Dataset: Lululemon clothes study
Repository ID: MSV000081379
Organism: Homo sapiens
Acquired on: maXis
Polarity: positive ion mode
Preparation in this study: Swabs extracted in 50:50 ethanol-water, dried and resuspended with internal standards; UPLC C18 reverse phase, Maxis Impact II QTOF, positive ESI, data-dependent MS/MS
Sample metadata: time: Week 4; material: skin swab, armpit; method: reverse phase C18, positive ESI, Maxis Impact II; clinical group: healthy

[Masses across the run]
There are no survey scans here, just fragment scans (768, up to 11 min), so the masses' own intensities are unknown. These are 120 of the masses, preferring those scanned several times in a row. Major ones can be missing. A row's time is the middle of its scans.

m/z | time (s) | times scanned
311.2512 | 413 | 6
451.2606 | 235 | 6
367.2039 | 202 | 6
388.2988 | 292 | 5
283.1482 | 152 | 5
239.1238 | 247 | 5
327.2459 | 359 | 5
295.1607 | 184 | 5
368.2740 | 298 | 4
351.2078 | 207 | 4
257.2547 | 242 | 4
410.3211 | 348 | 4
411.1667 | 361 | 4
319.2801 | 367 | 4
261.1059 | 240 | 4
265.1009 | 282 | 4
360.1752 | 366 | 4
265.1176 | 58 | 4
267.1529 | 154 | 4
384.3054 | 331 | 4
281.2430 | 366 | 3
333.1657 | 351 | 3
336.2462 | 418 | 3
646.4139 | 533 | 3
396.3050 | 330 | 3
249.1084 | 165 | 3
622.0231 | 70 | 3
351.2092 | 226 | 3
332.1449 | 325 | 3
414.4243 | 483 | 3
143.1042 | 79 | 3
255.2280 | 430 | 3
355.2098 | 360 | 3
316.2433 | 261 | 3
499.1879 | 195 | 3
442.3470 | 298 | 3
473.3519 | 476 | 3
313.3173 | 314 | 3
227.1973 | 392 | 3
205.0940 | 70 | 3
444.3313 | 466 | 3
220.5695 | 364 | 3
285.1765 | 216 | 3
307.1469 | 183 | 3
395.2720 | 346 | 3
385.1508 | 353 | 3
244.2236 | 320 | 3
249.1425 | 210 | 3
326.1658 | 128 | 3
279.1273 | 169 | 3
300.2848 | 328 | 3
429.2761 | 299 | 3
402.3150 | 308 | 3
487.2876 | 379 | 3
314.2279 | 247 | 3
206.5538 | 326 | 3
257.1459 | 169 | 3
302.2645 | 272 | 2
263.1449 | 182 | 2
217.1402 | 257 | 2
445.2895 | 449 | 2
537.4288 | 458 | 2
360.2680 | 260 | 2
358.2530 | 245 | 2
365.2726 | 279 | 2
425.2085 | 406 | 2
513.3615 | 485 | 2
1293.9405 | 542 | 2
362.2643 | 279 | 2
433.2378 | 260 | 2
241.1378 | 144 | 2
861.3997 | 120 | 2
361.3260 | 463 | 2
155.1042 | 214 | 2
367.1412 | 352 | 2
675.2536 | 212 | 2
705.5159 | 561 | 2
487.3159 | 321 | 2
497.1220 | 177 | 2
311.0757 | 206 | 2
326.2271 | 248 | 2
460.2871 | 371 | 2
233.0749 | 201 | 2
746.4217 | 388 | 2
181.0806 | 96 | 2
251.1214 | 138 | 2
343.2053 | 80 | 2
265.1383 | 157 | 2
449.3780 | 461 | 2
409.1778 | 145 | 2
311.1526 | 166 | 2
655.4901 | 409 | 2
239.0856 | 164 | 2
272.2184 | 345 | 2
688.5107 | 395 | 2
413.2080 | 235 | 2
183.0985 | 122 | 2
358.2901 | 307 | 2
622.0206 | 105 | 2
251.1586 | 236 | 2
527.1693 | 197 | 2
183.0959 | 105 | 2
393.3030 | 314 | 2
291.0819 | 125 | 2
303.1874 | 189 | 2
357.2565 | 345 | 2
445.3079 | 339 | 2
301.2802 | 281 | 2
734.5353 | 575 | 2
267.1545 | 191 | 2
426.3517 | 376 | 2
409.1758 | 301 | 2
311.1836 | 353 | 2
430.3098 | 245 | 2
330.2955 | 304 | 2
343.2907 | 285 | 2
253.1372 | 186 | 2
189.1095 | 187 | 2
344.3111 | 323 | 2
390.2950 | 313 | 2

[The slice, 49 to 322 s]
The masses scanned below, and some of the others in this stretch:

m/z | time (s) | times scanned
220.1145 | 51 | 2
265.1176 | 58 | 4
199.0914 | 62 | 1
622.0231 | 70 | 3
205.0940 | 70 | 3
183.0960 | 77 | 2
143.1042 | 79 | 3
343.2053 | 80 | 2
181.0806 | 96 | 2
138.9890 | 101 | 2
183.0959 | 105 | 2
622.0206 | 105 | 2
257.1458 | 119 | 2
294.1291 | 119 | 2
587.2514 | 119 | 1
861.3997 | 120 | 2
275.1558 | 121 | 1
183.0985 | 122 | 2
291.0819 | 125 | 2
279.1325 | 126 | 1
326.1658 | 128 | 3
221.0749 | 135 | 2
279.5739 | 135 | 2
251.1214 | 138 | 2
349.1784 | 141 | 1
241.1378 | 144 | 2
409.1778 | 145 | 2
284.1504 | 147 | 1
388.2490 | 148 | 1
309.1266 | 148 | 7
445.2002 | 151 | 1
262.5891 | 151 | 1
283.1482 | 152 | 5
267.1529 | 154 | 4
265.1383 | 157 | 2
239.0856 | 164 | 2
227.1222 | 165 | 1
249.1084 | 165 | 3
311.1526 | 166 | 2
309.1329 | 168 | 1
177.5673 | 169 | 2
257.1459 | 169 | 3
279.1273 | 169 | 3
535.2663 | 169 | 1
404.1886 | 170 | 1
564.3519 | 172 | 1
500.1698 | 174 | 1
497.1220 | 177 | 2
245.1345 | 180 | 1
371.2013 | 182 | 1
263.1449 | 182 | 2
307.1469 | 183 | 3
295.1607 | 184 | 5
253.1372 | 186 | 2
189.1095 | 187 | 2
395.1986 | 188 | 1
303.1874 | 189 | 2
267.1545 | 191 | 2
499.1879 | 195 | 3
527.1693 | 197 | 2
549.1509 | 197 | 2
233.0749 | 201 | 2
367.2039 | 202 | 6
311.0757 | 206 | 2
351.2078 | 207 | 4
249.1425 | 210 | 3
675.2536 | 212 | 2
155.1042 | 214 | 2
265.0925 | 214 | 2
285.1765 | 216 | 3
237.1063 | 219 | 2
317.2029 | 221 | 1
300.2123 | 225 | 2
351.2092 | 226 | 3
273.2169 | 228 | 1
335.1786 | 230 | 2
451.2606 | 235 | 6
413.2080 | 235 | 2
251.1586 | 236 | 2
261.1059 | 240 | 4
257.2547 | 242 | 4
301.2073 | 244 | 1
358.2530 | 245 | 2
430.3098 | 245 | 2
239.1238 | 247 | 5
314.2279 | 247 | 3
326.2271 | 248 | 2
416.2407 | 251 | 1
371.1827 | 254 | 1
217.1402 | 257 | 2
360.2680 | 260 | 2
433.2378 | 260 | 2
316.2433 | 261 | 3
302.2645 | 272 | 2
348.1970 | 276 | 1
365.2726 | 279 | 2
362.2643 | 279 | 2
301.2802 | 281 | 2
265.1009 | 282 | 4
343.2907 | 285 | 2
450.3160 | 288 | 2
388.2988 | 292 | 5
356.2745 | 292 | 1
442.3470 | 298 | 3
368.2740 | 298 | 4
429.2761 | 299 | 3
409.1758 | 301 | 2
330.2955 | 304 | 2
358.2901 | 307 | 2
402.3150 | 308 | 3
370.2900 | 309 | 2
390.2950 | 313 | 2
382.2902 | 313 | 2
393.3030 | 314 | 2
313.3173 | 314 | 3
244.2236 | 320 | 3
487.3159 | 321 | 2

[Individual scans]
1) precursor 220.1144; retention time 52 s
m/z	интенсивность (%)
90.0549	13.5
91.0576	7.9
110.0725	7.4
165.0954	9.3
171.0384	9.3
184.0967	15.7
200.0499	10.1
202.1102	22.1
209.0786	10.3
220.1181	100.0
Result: Not annotated.

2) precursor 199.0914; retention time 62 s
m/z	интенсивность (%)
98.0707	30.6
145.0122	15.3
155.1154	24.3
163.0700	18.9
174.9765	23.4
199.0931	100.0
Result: Tentative composition C8H16NaO4+. Another ion of the same compound would help confirm this.

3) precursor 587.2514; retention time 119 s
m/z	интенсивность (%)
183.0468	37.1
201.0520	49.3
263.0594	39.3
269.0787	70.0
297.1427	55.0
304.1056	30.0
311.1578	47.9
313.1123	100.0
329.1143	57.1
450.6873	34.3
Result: Ranked ion formulas (unconfirmed): C29H39N4O7S+, score 0.20.

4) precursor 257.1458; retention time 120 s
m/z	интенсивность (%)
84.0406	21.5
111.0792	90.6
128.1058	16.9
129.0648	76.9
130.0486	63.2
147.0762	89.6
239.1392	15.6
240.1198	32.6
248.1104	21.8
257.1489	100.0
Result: Precursor loses NH3 to 240.1198.

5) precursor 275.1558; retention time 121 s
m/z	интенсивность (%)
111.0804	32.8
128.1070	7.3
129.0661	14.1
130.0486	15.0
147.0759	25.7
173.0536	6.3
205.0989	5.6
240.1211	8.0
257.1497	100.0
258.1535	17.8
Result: [M+H]+ of C12H22N2O5; best candidate, uncertain: N(2)-(3-hydroxy-3-methylhexanoyl)-glutamine, CCCC(C)(O)CC(=O)NC(CCC(N)=O)C(=O)O.
Possible structures for C12H22N2O5 [M+H]+ (probability): N(2)-(3-hydroxy-3-methylhexanoyl)-glutamine, CCCC(C)(O)CC(=O)NC(CCC(N)=O)C(=O)O, p=0.59; something else, p=0.41
Annotated peaks: 111.0804 = C7H11O+; 128.1070 = C7H14NO+; 129.0661 = C5H9N2O2+; 130.0486 = C5H8NO3+; 147.0759 = C5H11N2O3+; 205.0989 = C11H13N2O2+; 240.1211 = C12H18NO4+ (H2O + NH3 lost); 257.1497 = C12H21N2O4+ (H2O lost)

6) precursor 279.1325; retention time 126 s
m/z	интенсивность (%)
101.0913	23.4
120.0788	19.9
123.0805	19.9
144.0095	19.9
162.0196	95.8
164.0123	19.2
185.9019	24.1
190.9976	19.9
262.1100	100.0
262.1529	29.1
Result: Ranked ion formulas (unconfirmed): C14H19N2O4+, score 0.16.

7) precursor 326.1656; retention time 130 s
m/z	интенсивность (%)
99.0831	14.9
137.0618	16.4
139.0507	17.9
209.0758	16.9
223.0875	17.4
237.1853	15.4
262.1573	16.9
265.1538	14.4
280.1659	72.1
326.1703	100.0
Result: Unknown.

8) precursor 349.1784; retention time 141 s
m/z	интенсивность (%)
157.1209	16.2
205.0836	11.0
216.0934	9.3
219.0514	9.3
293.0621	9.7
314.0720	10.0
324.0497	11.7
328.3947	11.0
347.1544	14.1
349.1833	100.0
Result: Tentative composition C14H30NaO8+. Another ion of the same compound would help confirm this.

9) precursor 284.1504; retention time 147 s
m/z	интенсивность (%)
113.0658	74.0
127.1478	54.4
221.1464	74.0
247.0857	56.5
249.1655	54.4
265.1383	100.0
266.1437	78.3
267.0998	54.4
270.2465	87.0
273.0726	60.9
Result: Fragments with one fitting formula: 127.1478 C9H19+.

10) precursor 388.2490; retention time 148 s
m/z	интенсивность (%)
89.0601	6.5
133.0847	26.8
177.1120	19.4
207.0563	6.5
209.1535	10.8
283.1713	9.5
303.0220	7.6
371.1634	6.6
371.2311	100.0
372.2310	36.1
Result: [M+NH4]+ of C16H34O9, probably Octaethylene glycol, OCCOCCOCCOCCOCCOCCOCCOCCO. A better scan would help confirm this.
Possible structures for C16H34O9 [M+NH4]+ (probability): Octaethylene glycol, OCCOCCOCCOCCOCCOCCOCCOCCO, p=0.73; something else, p=0.27
Annotated peaks: 89.0601 = C4H9O2+ (piece *CCOCCO); 133.0847 = C6H13O3+ (piece *CCOCCOCCO); 177.1120 = C8H17O4+ (piece *CCOCCOCCOCCO); 209.1535 = C13H21O2+; 371.2311 = C16H35O9+ (NH3 lost)

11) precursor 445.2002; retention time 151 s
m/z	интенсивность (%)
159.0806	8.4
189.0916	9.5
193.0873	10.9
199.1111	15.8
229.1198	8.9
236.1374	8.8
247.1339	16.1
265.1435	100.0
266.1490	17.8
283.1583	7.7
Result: No confident match or formula.

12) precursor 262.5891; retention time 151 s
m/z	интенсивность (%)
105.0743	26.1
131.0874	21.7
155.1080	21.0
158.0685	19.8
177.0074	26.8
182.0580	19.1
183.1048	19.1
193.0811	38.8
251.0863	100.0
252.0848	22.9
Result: Unassigned.

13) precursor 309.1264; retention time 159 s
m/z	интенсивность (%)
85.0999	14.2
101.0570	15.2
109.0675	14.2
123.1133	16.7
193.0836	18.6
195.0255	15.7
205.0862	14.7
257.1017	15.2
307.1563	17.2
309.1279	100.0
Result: Fragments with one fitting formula: 85.0999 C6H13+.

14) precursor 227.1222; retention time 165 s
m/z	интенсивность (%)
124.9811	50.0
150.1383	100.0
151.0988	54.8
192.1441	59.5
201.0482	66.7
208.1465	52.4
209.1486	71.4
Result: Composition C10H20NaO4+; not identified further. Another ion of the same compound would help confirm this.

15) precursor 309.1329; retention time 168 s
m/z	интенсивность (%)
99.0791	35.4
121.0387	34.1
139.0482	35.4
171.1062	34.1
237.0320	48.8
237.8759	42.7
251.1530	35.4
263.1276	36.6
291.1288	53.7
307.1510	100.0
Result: Precursor loses CH2O2 to 263.1276.

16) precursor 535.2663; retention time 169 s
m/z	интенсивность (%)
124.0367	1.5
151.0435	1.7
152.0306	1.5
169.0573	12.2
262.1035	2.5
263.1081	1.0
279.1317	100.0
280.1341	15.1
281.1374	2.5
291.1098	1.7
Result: Tentative composition C24H40N4NaO8+. Class: Carboxylic acids and derivatives.

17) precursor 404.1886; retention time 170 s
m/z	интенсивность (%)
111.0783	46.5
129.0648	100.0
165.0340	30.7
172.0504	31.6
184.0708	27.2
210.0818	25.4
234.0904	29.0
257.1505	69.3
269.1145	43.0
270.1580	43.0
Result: No confident match or formula.

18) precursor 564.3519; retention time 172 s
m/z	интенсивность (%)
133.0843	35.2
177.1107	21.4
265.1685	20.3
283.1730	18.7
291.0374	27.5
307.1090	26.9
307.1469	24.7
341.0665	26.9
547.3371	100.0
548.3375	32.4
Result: Tentative composition C24H54NO13+. A better scan would help confirm this.

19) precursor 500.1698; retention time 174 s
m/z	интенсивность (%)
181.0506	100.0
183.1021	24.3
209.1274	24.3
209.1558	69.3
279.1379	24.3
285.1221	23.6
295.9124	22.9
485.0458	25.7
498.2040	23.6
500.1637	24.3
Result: Tentative composition C22H30NO12+. A better scan would help confirm this.
Annotated peaks: 181.0506 = C9H9O4+; 183.1021 = C10H15O3+; 209.1558 = C13H21O2+; 279.1379 = C19H19O2+

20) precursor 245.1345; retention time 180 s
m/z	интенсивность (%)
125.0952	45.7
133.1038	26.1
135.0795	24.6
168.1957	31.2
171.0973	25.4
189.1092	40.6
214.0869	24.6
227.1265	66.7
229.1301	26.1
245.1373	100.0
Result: No annotation.

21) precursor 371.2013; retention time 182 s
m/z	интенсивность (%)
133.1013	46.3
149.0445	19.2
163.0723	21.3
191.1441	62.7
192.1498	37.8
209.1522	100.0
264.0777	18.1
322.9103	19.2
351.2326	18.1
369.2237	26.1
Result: Tentative composition C19H31O7+. A better scan would help confirm this.
Annotated peaks: 133.1013 = C10H13+; 149.0445 = C5H9O5+; 191.1441 = C13H19O+; 209.1522 = C13H21O2+

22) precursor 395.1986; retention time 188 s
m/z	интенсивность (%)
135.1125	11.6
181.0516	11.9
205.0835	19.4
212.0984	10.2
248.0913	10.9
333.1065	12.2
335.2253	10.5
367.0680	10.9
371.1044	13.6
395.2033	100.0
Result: Composition C19H32NaO7+; not identified further. Another ion of the same compound would help confirm this.

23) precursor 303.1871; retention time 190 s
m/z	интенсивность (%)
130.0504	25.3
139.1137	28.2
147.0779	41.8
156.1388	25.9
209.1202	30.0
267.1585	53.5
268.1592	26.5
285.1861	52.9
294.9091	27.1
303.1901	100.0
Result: Fragments with one fitting formula: 139.1137 C9H15O+.

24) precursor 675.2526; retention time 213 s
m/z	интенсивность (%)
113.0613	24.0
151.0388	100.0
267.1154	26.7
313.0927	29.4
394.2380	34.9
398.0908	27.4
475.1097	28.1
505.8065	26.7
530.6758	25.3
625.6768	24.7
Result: Tentative composition C34H41O14+. What was isolated is the M+2 isotope of that ion.

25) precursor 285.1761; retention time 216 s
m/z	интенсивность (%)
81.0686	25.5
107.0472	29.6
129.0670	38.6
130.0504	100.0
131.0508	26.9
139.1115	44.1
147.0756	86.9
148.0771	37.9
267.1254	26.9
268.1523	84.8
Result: Precursor loses NH3 to 268.1523.

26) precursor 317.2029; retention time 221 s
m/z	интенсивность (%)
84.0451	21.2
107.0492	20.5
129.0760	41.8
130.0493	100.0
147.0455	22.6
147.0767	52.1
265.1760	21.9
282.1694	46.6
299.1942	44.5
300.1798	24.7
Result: Ion C15H29N2O5+, likely [M+H]+ of C15H28N2O5; structure open. Class: Carboxylic acids and derivatives. A better scan would help confirm this.
Annotated peaks: 84.0451 = C4H6NO+; 107.0492 = C7H7O+; 130.0493 = C5H8NO3+; 147.0455 = C9H7O2+; 147.0767 = C5H11N2O3+; 265.1760 = C11H25N2O5+ (C4H4 lost); 282.1694 = C15H24NO4+ (H2O + NH3 lost); 299.1942 = C15H27N2O4+ (H2O lost); 300.1798 = C15H26NO5+ (NH3 lost)

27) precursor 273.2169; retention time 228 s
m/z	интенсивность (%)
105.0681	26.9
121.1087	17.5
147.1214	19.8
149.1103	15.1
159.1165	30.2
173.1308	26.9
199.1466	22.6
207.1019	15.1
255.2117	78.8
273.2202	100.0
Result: Unknown.

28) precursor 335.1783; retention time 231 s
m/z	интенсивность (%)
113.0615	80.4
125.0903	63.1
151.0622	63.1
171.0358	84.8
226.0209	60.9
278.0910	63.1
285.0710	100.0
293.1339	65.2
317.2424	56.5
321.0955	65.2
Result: Tentative composition C17H28NaO5+. Another ion of the same compound would help confirm this. Some main peaks are unassigned, so the spectrum may be mixed.

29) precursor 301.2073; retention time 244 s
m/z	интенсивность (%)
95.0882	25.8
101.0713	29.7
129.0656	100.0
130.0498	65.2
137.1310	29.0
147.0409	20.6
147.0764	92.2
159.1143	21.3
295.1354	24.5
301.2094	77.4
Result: Fragments with one fitting formula: 101.0713 C4H9N2O+.

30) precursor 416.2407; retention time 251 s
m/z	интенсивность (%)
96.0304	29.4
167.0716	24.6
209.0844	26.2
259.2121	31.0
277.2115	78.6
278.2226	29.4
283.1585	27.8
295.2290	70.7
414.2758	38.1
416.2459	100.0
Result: Tentative composition C21H38NO5S+. A better scan would help confirm this.

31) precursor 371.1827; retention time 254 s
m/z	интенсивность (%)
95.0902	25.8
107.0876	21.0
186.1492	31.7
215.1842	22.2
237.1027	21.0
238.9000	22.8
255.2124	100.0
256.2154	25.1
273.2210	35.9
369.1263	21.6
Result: Tentative composition C20H28NaO5+. Some main peaks are unassigned, so the spectrum may be mixed.

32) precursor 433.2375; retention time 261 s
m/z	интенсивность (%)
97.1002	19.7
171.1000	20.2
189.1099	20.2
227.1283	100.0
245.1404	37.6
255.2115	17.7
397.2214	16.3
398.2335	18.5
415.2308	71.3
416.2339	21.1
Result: Tentative composition C21H37O9+.
Annotated peaks: 97.1002 = C7H13+; 171.1000 = C9H15O3+; 227.1283 = C12H19O4+; 245.1404 = C12H21O5+; 255.2115 = C19H27+; 397.2214 = C21H33O7+ (2 H2O lost); 415.2308 = C21H35O8+ (H2O lost)

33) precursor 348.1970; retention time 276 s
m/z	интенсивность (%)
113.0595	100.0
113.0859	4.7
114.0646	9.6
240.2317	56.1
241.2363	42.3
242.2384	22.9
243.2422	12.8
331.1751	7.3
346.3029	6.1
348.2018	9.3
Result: Tentative composition C16H30NO7+. A better scan would help confirm this.
Annotated peaks: 113.0595 = C6H9O2+; 331.1751 = C16H27O7+ (NH3 lost); 348.2018 = C16H30NO7+ precursor

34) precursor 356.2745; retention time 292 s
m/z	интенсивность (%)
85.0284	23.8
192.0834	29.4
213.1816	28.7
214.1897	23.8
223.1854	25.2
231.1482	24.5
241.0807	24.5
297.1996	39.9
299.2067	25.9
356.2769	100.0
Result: Tentative composition C20H38NO4+. A better scan would help confirm this. Some main peaks are unassigned, so the spectrum may be mixed.

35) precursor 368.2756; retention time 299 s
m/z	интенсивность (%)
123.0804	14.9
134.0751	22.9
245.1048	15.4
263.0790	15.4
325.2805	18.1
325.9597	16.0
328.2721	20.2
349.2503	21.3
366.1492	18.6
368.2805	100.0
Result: Tentative composition C21H38NO4+. A better scan would help confirm this. Some main peaks are unassigned, so the spectrum may be mixed.

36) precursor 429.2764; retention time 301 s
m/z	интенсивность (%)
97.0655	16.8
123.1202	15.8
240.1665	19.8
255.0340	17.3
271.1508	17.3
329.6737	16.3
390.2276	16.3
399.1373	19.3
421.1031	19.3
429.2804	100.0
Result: Tentative composition C21H42NaO7+. Another ion of the same compound would help confirm this. Some main peaks are unassigned, so the spectrum may be mixed.

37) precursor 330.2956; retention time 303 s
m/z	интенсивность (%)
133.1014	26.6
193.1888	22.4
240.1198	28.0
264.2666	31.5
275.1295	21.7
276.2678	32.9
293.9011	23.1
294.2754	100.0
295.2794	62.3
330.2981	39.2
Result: Precursor loses 2 H2O to 294.2754.

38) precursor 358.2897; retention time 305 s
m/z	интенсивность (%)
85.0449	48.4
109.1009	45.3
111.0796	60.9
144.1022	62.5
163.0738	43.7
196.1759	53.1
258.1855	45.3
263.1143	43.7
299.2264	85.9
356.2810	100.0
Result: Tentative composition C20H38NO4+. What was isolated is the M+2 isotope of that ion.

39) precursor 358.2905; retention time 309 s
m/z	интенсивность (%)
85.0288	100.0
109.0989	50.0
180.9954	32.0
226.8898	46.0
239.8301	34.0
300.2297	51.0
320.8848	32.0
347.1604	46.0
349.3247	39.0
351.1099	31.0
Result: Tentative composition C20H40NO4+. A better scan would help confirm this.

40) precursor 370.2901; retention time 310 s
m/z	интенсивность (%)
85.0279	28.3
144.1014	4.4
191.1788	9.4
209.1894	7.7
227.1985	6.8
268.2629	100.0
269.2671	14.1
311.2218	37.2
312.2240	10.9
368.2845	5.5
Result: Tentatively the lipid CAR 14:1 (C21H40NO4, [M]+).
Annotated peaks: 85.0279 = C4H5O2+; 144.1014 = C7H14NO2+; 191.1788 = C14H23+; 209.1894 = C14H25O+; 227.1985 = C14H27O2+; 268.2629 = C17H34NO+; 311.2218 = C18H31O4+ (C3H9N lost)

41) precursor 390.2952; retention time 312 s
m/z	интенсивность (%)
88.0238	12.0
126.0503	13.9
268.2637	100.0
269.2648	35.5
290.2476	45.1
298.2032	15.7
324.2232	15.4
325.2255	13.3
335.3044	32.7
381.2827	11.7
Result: Tentative composition C24H40NO3+. A better scan would help confirm this.

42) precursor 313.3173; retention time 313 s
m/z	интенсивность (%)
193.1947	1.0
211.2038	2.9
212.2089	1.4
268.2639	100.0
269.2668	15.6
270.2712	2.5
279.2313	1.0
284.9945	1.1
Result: Likely N-[3-(dimethylamino)propyl]tetradecanamide, CCCCCCCCCCCCCC(=O)NCCCN(C)C or a close isomer (C19H40N2O, [M+H]+). Class: Fatty Acyls.
Annotated peaks: 268.2639 = C17H34NO+ (C2H7N lost)

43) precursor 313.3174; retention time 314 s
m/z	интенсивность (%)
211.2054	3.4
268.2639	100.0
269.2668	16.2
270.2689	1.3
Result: Likely N-[3-(dimethylamino)propyl]tetradecanamide, CCCCCCCCCCCCCC(=O)NCCCN(C)C or a close isomer (C19H40N2O, [M+H]+). Class: Fatty Acyls.
Annotated peaks: 268.2639 = C17H34NO+ (C2H7N lost)

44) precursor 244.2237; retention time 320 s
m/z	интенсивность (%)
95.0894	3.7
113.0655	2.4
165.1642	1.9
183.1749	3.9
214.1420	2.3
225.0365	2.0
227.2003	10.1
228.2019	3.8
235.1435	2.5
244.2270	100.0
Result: Composition C14H30NO2+; not identified further. A better scan would help confirm this.

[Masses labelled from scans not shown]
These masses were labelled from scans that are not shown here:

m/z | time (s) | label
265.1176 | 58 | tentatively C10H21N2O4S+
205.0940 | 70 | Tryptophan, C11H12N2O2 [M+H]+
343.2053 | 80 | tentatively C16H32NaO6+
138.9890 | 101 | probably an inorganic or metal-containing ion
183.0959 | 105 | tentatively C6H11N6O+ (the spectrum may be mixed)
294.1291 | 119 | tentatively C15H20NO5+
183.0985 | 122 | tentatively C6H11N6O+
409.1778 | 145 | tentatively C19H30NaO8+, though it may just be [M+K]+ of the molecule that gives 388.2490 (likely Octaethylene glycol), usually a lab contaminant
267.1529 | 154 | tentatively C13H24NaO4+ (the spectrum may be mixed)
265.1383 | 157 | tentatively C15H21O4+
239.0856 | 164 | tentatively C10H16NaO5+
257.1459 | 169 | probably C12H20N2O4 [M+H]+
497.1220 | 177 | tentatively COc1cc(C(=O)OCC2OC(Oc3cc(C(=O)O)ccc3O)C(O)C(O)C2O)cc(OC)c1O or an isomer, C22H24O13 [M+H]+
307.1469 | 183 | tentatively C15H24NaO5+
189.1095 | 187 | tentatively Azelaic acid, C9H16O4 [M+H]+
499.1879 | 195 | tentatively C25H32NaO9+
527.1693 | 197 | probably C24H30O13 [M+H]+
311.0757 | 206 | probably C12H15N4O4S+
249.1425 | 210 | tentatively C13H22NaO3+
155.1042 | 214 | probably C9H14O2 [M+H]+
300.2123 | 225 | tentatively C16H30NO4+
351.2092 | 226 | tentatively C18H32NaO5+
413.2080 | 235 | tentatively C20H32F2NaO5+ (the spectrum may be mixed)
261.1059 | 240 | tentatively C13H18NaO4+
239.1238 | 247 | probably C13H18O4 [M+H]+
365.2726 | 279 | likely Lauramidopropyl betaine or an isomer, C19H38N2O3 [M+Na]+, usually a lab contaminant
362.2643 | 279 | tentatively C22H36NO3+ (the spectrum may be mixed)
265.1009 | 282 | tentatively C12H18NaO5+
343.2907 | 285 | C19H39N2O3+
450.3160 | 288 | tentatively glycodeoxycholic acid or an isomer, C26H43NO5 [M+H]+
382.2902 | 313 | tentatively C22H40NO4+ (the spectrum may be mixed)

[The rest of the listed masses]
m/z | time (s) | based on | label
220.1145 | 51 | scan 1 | not assigned
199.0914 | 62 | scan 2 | tentatively C8H16NaO4+
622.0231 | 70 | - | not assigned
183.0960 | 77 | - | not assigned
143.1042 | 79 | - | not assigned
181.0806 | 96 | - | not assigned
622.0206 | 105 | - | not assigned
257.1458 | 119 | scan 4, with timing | probably [M+H-H2O]+ of the molecule that gives 275.1558 (tentatively N(2)-(3-hydroxy-3-methylhexanoyl)-glutamine)
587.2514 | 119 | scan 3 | not assigned
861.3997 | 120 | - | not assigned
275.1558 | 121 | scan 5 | tentatively N(2)-(3-hydroxy-3-methylhexanoyl)-glutamine, C12H22N2O5 [M+H]+
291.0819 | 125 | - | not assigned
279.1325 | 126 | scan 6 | not assigned
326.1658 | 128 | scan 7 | not assigned
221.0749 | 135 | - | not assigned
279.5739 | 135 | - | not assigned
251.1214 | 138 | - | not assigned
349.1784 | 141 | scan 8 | tentatively C14H30NaO8+
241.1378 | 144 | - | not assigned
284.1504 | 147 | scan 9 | not assigned
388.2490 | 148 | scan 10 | likely Octaethylene glycol, C16H34O9 [M+NH4]+, usually a lab contaminant
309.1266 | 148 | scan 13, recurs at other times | not assigned (perhaps background, or a peak's tail)
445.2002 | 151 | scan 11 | not assigned
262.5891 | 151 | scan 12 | not assigned
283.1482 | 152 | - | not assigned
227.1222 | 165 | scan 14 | probably C10H20NaO4+
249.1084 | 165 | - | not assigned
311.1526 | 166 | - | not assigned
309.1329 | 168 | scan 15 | not assigned
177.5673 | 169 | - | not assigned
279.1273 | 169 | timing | probably [M+Na]+ of the molecule that gives 257.1459 (C12H20N2O4)
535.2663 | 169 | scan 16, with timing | probably [2M+Na]+ of the molecule that gives 257.1459 (C12H20N2O4)
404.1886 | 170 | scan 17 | not assigned
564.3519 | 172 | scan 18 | tentatively C24H54NO13+
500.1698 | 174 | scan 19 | tentatively C22H30NO12+
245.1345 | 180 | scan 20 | not assigned
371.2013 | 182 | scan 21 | tentatively C19H31O7+
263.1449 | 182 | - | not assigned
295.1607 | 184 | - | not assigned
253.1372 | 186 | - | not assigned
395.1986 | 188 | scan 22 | probably C19H32NaO7+
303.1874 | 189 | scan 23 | not assigned
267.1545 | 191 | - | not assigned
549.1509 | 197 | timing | probably [M+Na]+ of the molecule that gives 527.1693 (C24H30O13)
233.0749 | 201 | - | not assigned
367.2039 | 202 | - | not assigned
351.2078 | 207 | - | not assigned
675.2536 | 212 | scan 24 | perhaps an isotope peak of C34H41O14+
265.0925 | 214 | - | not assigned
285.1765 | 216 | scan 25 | not assigned
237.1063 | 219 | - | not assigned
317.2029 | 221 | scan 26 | probably C15H28N2O5 [M+H]+
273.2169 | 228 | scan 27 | not assigned
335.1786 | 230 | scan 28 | tentatively C17H28NaO5+ (the spectrum may be mixed)
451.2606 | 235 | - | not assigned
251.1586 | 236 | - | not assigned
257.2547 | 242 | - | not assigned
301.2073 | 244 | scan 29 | not assigned
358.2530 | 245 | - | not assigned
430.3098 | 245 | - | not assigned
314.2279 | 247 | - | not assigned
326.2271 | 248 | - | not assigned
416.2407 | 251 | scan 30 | tentatively C21H38NO5S+
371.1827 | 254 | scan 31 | tentatively C20H28NaO5+ (the spectrum may be mixed)
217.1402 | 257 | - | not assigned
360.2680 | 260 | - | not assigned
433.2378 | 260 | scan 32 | tentatively C21H37O9+
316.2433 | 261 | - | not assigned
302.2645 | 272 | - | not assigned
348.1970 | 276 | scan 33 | tentatively C16H30NO7+
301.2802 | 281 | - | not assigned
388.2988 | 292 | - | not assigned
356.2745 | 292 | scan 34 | tentatively C20H38NO4+ (the spectrum may be mixed)
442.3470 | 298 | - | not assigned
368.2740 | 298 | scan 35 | tentatively C21H38NO4+ (the spectrum may be mixed)
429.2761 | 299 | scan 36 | tentatively C21H42NaO7+ (the spectrum may be mixed)
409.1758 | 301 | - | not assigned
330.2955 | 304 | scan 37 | not assigned
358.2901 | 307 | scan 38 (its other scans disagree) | perhaps an isotope peak of C20H38NO4+
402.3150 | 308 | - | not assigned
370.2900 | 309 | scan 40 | tentatively CAR 14:1, C21H40NO4 [M]+
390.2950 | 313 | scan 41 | tentatively C24H40NO3+
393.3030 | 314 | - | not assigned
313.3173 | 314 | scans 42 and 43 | likely N-[3-(dimethylamino)propyl]tetradecanamide or an isomer, C19H40N2O [M+H]+, usually a lab contaminant
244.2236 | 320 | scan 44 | probably C14H30NO2+
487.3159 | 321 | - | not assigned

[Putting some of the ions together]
- At 121 s, 2 masses probably come from one molecule, tentatively N(2)-(3-hydroxy-3-methylhexanoyl)-glutamine (C12H22N2O5): 275.1558 [M+H]+ and 257.1458 [M+H-H2O]+.
- At 169 s, 3 masses probably come from one molecule, C12H20N2O4: 257.1459 [M+H]+, 279.1273 [M+Na]+ and 535.2663 [2M+Na]+.
- At 197 s, 2 masses probably come from one molecule, C24H30O13: 527.1693 [M+H]+ and 549.1509 [M+Na]+.